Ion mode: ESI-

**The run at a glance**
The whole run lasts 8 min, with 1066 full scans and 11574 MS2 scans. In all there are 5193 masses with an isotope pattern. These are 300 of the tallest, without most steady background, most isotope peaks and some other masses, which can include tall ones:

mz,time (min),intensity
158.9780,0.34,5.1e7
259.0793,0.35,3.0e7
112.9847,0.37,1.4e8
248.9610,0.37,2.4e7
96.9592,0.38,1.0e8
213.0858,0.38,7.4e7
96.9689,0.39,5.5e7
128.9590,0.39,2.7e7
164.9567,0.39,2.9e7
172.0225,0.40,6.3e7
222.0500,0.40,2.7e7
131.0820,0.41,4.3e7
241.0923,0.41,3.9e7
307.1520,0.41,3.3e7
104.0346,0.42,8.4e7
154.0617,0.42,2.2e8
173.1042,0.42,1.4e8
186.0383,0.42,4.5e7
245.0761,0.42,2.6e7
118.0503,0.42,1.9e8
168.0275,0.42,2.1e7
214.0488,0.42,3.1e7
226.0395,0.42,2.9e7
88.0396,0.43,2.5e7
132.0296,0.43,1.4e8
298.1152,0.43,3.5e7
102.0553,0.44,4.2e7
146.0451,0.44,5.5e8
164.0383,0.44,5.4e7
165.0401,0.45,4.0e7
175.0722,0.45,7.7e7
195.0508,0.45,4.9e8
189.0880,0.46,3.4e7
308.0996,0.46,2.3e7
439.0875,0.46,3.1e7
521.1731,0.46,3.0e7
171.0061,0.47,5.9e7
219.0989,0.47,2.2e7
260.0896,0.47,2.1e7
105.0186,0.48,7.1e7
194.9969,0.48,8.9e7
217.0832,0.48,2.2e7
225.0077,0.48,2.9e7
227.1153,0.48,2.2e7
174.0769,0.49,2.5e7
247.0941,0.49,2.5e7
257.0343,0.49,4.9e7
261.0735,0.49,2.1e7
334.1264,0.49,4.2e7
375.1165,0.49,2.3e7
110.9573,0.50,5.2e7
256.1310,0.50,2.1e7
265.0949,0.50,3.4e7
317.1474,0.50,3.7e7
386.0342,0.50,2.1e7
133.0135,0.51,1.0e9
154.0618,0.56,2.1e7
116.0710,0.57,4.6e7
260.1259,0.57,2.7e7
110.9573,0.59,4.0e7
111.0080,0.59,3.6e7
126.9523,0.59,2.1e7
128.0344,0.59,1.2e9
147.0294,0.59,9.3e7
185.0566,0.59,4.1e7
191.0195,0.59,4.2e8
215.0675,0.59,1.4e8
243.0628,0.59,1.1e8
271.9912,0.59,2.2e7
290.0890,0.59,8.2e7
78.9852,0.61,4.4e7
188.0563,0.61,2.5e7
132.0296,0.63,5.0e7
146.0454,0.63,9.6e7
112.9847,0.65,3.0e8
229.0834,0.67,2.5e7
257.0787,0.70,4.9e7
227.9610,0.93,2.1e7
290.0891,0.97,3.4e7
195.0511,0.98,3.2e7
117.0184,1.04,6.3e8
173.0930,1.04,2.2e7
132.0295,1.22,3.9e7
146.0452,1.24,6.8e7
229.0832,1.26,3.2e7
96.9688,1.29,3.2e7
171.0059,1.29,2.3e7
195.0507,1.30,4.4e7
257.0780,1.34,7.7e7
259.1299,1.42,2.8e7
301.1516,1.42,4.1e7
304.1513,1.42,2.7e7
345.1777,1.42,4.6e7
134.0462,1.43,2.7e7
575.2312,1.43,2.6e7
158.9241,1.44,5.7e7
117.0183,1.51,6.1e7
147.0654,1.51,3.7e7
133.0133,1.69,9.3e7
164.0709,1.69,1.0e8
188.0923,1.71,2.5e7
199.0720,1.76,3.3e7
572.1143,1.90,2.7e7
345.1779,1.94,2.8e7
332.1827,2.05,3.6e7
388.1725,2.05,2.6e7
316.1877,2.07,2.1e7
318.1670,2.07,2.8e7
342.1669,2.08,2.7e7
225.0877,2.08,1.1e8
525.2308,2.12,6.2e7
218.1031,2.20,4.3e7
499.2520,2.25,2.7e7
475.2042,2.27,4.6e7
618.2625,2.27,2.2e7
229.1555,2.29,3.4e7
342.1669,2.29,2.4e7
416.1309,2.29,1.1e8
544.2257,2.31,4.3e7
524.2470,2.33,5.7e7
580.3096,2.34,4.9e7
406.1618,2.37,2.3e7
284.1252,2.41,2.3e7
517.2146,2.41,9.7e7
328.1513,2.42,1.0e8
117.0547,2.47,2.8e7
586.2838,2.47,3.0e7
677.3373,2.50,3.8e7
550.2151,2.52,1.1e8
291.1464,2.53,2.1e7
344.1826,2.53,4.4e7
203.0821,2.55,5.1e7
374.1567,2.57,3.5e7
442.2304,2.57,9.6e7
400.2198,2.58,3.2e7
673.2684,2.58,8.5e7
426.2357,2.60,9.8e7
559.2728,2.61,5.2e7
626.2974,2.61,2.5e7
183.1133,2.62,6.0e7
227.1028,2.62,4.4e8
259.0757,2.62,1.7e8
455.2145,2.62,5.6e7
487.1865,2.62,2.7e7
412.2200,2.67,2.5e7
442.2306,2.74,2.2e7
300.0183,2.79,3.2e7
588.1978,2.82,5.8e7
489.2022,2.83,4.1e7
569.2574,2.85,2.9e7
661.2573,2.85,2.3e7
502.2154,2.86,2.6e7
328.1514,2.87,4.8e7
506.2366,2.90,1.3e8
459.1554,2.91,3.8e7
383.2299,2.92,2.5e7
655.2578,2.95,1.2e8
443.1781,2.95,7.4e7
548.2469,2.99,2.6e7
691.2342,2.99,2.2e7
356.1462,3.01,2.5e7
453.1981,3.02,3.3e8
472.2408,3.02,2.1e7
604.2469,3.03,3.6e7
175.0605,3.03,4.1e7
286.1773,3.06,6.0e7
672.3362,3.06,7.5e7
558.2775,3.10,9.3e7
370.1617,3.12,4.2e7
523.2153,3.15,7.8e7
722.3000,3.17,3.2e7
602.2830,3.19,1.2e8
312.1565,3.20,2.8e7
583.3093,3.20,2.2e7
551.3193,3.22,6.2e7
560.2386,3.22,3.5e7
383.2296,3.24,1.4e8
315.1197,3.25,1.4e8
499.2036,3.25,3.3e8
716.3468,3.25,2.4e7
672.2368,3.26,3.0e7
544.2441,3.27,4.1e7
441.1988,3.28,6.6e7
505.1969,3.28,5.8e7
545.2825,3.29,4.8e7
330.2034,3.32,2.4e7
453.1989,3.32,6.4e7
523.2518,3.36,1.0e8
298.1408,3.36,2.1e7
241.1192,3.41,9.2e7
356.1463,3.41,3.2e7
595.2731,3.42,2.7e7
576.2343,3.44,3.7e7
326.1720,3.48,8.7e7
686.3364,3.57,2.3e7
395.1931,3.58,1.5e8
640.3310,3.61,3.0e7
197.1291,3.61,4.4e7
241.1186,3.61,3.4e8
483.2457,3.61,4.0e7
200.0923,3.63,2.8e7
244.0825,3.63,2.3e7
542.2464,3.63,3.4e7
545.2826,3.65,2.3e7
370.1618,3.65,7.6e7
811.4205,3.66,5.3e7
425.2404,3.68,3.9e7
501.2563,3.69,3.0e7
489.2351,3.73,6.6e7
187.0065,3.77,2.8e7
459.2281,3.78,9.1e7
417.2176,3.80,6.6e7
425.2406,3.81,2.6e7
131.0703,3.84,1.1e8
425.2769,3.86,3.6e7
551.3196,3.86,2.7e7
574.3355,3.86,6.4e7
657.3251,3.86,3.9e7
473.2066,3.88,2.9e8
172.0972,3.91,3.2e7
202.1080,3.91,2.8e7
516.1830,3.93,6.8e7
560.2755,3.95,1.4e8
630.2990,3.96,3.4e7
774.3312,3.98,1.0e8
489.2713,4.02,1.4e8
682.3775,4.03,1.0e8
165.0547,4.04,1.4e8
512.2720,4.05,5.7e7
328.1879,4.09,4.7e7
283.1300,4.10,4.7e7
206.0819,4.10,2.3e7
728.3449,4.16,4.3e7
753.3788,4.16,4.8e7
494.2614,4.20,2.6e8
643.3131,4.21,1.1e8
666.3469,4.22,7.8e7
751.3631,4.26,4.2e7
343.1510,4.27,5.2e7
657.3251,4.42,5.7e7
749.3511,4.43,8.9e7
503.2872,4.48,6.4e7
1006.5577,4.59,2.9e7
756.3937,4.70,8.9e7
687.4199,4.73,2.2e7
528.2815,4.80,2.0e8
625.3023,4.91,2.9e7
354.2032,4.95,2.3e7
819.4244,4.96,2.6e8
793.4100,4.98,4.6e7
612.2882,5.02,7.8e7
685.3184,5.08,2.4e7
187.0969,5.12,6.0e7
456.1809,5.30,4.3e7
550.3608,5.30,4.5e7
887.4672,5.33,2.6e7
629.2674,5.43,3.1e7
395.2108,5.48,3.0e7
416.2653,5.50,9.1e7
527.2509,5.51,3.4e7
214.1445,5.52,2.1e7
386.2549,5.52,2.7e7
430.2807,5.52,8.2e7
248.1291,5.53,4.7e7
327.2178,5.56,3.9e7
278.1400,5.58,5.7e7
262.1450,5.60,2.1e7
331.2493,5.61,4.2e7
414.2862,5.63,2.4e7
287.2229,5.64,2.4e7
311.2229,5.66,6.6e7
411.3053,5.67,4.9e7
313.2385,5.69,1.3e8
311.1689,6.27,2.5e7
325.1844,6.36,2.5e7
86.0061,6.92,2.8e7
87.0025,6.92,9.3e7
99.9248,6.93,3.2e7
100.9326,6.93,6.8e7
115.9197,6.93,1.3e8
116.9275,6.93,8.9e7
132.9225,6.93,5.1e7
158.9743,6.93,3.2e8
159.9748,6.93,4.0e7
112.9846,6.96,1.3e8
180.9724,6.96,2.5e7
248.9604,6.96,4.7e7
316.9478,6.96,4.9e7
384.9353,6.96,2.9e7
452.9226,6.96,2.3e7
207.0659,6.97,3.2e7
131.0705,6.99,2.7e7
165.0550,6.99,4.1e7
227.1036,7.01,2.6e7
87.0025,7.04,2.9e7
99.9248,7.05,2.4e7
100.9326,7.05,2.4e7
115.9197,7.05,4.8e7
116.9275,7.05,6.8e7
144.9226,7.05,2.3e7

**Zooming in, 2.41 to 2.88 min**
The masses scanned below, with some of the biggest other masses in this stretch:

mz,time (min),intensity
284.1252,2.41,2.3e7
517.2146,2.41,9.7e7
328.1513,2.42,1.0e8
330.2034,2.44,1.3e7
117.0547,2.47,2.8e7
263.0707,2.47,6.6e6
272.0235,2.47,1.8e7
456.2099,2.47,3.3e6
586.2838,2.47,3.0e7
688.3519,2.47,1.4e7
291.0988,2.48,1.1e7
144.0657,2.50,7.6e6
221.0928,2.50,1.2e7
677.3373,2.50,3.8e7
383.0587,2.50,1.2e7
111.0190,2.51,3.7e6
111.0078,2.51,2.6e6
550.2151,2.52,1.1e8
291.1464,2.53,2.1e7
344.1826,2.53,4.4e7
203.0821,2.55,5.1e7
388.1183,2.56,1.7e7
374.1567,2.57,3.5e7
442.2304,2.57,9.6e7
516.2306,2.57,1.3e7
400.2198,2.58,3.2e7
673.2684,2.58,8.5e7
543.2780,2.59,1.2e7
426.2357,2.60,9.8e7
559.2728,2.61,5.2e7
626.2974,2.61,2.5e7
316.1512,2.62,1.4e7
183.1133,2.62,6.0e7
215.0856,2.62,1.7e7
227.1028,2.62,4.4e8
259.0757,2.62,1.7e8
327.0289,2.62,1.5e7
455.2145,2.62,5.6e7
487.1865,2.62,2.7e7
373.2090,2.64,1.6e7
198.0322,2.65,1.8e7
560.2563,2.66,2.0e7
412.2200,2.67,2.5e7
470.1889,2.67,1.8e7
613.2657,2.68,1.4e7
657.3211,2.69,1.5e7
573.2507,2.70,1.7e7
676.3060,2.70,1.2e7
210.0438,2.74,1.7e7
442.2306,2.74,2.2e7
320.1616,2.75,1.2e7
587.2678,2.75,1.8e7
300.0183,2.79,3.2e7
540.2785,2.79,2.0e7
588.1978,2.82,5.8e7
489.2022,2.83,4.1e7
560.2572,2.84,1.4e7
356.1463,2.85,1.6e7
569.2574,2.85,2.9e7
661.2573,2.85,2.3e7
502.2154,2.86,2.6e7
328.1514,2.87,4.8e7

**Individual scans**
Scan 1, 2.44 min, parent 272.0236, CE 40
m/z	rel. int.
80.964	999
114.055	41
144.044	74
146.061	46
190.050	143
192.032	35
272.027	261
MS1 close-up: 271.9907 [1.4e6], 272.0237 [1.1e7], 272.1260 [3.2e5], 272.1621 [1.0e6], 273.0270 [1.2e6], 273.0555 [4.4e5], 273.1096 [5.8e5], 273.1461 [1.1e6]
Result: Ion C10H10NO6S-; neutral C10H11NO6S, RDBE 6; structure open.
Annotated peaks: 80.964 = HO3S-; 144.044 = C9H6NO-; 146.061 = C9H8NO-; 190.050 = C10H8NO3-

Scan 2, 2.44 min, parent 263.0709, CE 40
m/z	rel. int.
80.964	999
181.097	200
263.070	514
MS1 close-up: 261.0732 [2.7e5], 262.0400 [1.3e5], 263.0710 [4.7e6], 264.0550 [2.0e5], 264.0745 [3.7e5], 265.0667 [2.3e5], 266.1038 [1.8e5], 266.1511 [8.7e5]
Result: Ion formula C9H15N2O5S-; adduct and structure open. Estimated probability 0.99.
Annotated peaks: 80.964 = HO3S-; 181.097 = C9H13N2O2-; 263.070 = C9H15N2O5S- precursor

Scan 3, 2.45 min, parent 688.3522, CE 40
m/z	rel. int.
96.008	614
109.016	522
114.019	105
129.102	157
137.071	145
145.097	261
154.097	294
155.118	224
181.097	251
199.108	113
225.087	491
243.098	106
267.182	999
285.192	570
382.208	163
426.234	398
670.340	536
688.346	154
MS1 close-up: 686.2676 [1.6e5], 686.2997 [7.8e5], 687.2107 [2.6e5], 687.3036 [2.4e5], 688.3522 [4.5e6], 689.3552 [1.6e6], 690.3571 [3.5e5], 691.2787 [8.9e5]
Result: Losses from the precursor: H2O to 670.340. By mass alone: 114.019 C4H4NO3-, 96.008 C4H2NO2-.

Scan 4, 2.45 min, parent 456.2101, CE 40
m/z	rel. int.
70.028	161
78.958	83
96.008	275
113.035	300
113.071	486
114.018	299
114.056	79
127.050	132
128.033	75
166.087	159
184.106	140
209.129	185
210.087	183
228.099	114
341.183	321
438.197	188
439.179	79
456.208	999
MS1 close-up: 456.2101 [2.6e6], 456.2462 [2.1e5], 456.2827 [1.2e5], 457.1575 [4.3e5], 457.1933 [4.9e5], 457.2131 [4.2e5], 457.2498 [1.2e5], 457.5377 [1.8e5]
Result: Tentative composition C19H30N5O8-. Estimated probability 0.51.
Annotated peaks: 70.028 = C3H4NO-; 96.008 = C4H2NO2-; 113.035 = C4H5N2O2-; 113.071 = C5H9N2O-; 114.018 = C4H4NO3-; 114.056 = C5H8NO2-; 127.050 = C5H7N2O2-; 166.087 = C9H12NO2-; 184.106 = C8H14N3O2-; 209.129 = C11H17N2O2-; 210.087 = C9H12N3O3-; 438.197 = C19H28N5O7-; 439.179 = C19H27N4O8-; 456.208 = C19H30N5O8- precursor

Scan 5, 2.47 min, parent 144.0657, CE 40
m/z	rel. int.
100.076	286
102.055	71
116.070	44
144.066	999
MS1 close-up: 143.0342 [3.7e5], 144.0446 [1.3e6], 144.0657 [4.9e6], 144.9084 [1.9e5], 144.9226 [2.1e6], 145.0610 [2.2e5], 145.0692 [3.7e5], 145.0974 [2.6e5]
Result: Ion C6H10NO3-, likely [M-H]- of C6H11NO3; structure open. Estimated probability 0.97.
Annotated peaks: 100.076 = C5H10NO-; 102.055 = C4H8NO2-; 116.070 = C5H10NO2-; 144.066 = C6H10NO3- precursor

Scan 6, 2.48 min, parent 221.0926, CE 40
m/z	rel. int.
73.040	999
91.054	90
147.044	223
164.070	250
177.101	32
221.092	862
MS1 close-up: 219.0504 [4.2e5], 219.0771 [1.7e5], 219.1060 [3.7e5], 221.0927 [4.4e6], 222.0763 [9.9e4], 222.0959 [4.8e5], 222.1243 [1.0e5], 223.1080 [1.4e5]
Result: Ion formula C11H13N2O3-; adduct and structure open. Estimated probability 1.00.
Annotated peaks: 73.040 = C2H5N2O-; 91.054 = C7H7-; 147.044 = C9H7O2-; 164.070 = C9H10NO2-; 221.092 = C11H13N2O3- precursor

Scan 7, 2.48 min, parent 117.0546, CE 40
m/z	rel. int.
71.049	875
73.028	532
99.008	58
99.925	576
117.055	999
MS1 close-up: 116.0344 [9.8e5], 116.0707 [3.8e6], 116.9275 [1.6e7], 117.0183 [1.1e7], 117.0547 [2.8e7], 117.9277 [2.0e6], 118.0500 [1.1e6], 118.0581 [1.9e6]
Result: Ion formula C5H9O3-; adduct and structure open. Estimated probability 0.99.
Annotated peaks: 71.049 = C4H7O-; 73.028 = C3H5O2-; 117.055 = C5H9O3- precursor

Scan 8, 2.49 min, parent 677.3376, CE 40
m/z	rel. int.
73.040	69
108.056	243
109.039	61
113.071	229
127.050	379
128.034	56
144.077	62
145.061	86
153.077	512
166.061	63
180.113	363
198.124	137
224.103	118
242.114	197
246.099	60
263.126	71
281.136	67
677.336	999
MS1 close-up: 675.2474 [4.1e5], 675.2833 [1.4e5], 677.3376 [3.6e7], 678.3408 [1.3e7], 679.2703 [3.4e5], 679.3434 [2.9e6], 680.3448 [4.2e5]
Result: By mass alone: 128.034 C5H6NO3-, 113.071 C5H9N2O-, 73.040 C2H5N2O-.

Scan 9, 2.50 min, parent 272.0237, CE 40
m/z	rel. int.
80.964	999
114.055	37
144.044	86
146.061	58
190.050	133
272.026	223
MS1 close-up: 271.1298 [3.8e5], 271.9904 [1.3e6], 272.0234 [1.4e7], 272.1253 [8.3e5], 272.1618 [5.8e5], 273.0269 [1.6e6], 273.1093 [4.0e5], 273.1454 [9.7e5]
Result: Level 4: C10H11NO6S | [M-H]-.
Annotated peaks: 80.964 = HO3S-; 144.044 = C9H6NO-; 146.061 = C9H8NO-; 190.050 = C10H8NO3-

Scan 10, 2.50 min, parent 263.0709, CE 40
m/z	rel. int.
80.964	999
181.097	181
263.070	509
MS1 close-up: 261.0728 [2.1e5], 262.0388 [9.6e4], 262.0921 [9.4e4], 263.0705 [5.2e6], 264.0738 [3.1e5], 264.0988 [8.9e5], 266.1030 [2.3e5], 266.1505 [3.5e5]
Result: Ion C9H15N2O5S-, likely [M-H]- of C9H16N2O5S; structure open. Estimated probability 0.99.
Annotated peaks: 80.964 = HO3S-; 181.097 = C9H13N2O2-; 263.070 = C9H15N2O5S- precursor

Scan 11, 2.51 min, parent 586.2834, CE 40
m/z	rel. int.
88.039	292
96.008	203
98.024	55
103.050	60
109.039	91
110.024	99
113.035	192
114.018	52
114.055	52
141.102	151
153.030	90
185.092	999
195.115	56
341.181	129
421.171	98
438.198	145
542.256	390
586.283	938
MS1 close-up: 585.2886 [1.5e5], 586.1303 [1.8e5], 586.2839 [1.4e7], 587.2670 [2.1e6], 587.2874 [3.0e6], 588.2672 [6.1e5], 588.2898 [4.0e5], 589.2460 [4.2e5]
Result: By mass alone: 114.055 C5H8NO2-, 114.018 C4H4NO3-, 110.024 C5H4NO2-, 98.024 C4H4NO2-, 96.008 C4H2NO2-, 88.039 C3H6NO2-.

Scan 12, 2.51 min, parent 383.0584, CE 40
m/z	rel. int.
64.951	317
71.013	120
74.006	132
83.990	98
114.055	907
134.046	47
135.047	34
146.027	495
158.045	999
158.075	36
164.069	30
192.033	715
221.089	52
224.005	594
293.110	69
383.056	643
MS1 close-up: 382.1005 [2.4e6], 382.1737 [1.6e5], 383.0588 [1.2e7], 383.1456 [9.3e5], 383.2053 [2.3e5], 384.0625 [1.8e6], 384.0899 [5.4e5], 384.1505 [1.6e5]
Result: Tentative composition C12H19N2O8S2-. Estimated probability 0.83.
Annotated peaks: 64.951 = HS2-; 71.013 = C3H3O2-; 74.006 = C2H4NS-; 83.990 = C3H2NS-; 114.055 = C5H8NO2-; 134.046 = C4H8NO4-; 146.027 = C5H8NO2S-; 158.045 = C6H8NO4-; 192.033 = C6H10NO4S-; 224.005 = C6H10NO4S2-; 383.056 = C12H19N2O8S2- precursor

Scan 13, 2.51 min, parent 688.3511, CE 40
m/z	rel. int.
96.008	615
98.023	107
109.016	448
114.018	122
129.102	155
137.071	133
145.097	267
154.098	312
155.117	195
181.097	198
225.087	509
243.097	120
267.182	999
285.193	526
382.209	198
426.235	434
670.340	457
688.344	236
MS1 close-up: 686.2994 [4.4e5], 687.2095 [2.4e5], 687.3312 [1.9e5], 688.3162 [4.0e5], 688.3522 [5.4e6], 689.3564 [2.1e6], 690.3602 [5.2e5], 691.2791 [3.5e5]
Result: Formula C38H48FN5O6 ([M-H]-), rings plus double bonds: 17. No structure assigned.
Annotated peaks: 96.008 = C4H2NO2-; 98.023 = C4H4NO2-; 114.018 = C4H4NO3-; 129.102 = C6H13N2O-; 145.097 = C6H13N2O2-; 155.117 = C8H15N2O-; 670.340 = C38H45FN5O5-; 688.344 = C38H47FN5O6- precursor

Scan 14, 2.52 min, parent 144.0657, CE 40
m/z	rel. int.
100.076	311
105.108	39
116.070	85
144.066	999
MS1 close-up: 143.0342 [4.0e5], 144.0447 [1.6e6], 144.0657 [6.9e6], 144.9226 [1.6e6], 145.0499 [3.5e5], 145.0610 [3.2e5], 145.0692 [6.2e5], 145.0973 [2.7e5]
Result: Ion C6H10NO3-, likely [M-H]- of C6H11NO3; structure open. Estimated probability 0.85.
Annotated peaks: 100.076 = C5H10NO-; 116.070 = C5H10NO2-; 144.066 = C6H10NO3- precursor

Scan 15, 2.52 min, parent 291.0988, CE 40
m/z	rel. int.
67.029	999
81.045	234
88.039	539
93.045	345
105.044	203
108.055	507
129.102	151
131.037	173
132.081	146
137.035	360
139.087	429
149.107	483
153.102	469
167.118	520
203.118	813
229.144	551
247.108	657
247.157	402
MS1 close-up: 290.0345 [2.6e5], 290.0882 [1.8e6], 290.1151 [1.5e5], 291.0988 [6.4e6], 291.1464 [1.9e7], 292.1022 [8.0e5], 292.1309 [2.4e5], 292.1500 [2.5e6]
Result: Tentative composition C14H15N2O5-. Estimated probability 0.50. The spectrum may be mixed.
Annotated peaks: 67.029 = C3H3N2-; 81.045 = C4H5N2-; 88.039 = C3H6NO2-; 93.045 = C5H5N2-; 105.044 = C6H5N2-; 132.081 = C9H10N-; 137.035 = C6H5N2O2-; 139.087 = C7H11N2O-; 203.118 = C12H15N2O-; 247.108 = C13H15N2O3-
Chance of each structure for C14H16N2O5 [M-H]-: CC(NC(Cc1c[nH]c2ccc(O)cc12)C(=O)O)C(=O)O (0.23); none of these (0.77)

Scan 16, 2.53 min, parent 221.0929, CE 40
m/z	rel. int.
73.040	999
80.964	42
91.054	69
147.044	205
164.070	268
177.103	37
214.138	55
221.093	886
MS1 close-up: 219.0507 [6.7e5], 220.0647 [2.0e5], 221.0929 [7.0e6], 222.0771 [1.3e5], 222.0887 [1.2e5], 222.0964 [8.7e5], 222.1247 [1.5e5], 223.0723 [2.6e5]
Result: Ion formula C11H13N2O3-; adduct and structure open. Estimated probability 1.00.
Annotated peaks: 73.040 = C2H5N2O-; 91.054 = C7H7-; 147.044 = C9H7O2-; 164.070 = C9H10NO2-; 221.093 = C11H13N2O3- precursor

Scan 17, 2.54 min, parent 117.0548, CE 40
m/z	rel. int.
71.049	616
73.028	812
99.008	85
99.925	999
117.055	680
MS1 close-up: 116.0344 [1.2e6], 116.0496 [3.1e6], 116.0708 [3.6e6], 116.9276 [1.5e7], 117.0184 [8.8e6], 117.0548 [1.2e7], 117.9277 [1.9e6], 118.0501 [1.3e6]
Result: Ion formula C5H9O3-; adduct and structure open. This scan alone may not settle the call. Estimated probability 0.97. The spectrum may be mixed.
Annotated peaks: 71.049 = C4H7O-; 73.028 = C3H5O2-; 117.055 = C5H9O3- precursor

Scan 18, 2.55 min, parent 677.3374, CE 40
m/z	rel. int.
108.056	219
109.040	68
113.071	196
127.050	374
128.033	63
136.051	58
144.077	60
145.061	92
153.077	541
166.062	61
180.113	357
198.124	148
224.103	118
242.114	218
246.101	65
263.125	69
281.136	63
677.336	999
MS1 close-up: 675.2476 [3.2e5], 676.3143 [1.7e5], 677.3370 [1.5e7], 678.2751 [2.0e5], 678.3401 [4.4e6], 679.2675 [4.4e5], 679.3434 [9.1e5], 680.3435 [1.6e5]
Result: By mass alone: 113.071 C5H9N2O-.

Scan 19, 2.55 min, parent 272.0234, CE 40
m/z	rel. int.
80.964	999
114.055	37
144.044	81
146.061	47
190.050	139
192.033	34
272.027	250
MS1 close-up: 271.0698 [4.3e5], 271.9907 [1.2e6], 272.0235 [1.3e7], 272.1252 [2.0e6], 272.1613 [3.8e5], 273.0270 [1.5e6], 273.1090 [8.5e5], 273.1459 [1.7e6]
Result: Formula only (level 4): C10H11NO6S, [M-H]-.
Annotated peaks: 80.964 = HO3S-; 144.044 = C9H6NO-; 146.061 = C9H8NO-; 190.050 = C10H8NO3-

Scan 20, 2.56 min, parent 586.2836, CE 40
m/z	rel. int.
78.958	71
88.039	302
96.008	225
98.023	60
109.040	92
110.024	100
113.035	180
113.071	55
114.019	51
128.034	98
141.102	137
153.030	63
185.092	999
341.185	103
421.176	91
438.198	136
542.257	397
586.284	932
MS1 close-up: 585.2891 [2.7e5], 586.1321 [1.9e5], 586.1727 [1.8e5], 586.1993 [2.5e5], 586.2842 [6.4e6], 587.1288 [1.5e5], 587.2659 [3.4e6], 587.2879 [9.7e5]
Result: By mass alone: 114.019 C4H4NO3-, 113.071 C5H9N2O-, 110.024 C5H4NO2-, 96.008 C4H2NO2-, 88.039 C3H6NO2-.

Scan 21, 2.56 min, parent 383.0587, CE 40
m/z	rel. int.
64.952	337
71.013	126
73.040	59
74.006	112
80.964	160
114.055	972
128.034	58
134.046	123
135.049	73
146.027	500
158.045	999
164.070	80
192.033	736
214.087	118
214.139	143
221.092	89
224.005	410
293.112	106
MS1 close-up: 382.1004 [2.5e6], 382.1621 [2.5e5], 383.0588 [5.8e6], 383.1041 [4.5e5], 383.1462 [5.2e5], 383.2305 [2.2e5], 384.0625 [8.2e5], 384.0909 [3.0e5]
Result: Tentative composition C12H19N2O8S2-. Estimated probability 0.83.
Annotated peaks: 64.952 = HS2-; 71.013 = C3H3O2-; 73.040 = C2H5N2O-; 74.006 = C2H4NS-; 80.964 = HO3S-; 114.055 = C5H8NO2-; 128.034 = C5H6NO3-; 135.049 = C5H11O2S-; 146.027 = C5H8NO2S-; 158.045 = C6H8NO4-; 164.070 = C9H10NO2-; 192.033 = C6H10NO4S-; 214.087 = C10H16NO2S-; 221.092 = C11H13N2O3-; 224.005 = C6H10NO4S2-

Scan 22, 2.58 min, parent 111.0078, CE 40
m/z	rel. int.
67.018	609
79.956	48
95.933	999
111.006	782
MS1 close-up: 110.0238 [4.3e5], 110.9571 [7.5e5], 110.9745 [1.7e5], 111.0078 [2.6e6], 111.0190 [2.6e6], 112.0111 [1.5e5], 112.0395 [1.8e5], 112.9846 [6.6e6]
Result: Ion formula C5H3O3-; adduct and structure open. This scan alone may not settle the call. The spectrum may be mixed.

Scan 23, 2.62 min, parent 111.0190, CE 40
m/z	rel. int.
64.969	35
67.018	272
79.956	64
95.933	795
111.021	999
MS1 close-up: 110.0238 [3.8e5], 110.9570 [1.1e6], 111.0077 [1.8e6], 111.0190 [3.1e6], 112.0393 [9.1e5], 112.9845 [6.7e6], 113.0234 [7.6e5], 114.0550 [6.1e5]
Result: Reads as inorganic or metal-containing ion. Estimated probability 0.80.

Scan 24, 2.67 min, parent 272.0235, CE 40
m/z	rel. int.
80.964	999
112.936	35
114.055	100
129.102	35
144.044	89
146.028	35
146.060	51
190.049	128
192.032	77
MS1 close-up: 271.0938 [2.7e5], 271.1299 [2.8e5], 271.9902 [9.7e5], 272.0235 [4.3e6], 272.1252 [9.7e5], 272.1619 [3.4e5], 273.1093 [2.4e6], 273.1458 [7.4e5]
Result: Best formula C10H11NO6S as [M-H]-; not identified further.
Annotated peaks: 80.964 = HO3S-; 144.044 = C9H6NO-; 146.060 = C9H8NO-; 190.049 = C10H8NO3-

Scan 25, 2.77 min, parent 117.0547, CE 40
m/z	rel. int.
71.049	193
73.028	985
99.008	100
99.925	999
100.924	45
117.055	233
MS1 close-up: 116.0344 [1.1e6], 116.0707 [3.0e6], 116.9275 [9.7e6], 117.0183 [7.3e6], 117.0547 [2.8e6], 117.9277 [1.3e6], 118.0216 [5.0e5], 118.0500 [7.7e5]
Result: By mass alone: 73.028 C3H5O2-. The spectrum may be mixed.

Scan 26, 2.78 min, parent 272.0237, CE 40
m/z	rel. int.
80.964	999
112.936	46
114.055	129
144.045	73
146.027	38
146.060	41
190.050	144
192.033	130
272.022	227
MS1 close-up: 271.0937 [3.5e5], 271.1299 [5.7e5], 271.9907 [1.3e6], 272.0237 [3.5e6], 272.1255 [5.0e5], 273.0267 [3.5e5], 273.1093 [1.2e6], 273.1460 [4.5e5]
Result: Formula only (level 4): C10H11NO6S, [M-H]-.
Annotated peaks: 80.964 = HO3S-; 144.045 = C9H6NO-; 146.060 = C9H8NO-; 190.050 = C10H8NO3-; 272.022 = C10H10NO6S- precursor

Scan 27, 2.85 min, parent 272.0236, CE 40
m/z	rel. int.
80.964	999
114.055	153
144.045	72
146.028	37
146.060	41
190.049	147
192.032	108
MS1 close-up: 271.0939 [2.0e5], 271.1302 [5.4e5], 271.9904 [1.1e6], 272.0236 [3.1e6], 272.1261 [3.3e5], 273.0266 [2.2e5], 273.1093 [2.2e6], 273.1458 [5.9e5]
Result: Formula candidates: C10H10NO6S- 0.83. Top candidate: [M-H]- of C10H11NO6S. Assuming C10H10NO6S-: assigned ions: 190.049 C10H8NO3-, 146.060 C9H8NO-, 144.045 C9H6NO-, 80.964 HO3S-.

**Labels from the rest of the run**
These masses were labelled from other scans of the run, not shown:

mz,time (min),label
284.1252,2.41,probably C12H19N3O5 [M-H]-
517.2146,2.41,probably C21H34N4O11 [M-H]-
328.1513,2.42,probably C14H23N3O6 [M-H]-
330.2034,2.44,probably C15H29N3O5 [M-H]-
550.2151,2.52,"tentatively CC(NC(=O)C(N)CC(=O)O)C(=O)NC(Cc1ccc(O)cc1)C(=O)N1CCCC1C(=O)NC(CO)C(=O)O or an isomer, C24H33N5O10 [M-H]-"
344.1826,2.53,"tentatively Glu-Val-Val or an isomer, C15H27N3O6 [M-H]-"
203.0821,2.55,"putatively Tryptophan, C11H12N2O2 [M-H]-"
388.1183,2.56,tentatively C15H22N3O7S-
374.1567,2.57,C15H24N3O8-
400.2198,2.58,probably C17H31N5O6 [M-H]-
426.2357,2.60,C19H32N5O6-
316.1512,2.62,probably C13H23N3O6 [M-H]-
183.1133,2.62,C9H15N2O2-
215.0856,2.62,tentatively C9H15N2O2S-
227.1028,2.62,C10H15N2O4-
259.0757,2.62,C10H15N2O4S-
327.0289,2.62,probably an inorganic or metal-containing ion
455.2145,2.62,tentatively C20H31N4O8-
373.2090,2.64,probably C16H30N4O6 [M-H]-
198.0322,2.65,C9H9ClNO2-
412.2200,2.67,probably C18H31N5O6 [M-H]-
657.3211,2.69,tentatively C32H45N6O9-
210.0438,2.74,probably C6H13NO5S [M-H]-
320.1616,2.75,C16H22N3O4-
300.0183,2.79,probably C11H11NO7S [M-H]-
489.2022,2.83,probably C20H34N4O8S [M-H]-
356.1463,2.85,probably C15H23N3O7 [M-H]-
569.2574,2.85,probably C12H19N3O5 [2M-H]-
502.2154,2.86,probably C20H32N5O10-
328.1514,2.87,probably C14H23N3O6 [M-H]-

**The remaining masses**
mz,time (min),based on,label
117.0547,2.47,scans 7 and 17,C5H9O3-
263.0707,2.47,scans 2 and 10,probably C9H16N2O5S [M-H]-
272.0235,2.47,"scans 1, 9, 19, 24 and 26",probably C10H11NO6S [M-H]-
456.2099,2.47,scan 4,tentatively C19H30N5O8-
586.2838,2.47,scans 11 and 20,unknown
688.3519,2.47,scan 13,probably C38H48FN5O6 [M-H]-
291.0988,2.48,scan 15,tentatively C14H15N2O5- (the spectrum may be mixed)
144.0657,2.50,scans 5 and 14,probably C6H11NO3 [M-H]-
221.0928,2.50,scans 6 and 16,C11H13N2O3-
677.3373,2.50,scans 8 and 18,unknown
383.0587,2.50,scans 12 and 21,tentatively C12H19N2O8S2-
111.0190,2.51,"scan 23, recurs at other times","probably an inorganic or metal-containing ion (perhaps background, or a peak's tail)"
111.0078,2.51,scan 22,probably C5H3O3- (the spectrum may be mixed)
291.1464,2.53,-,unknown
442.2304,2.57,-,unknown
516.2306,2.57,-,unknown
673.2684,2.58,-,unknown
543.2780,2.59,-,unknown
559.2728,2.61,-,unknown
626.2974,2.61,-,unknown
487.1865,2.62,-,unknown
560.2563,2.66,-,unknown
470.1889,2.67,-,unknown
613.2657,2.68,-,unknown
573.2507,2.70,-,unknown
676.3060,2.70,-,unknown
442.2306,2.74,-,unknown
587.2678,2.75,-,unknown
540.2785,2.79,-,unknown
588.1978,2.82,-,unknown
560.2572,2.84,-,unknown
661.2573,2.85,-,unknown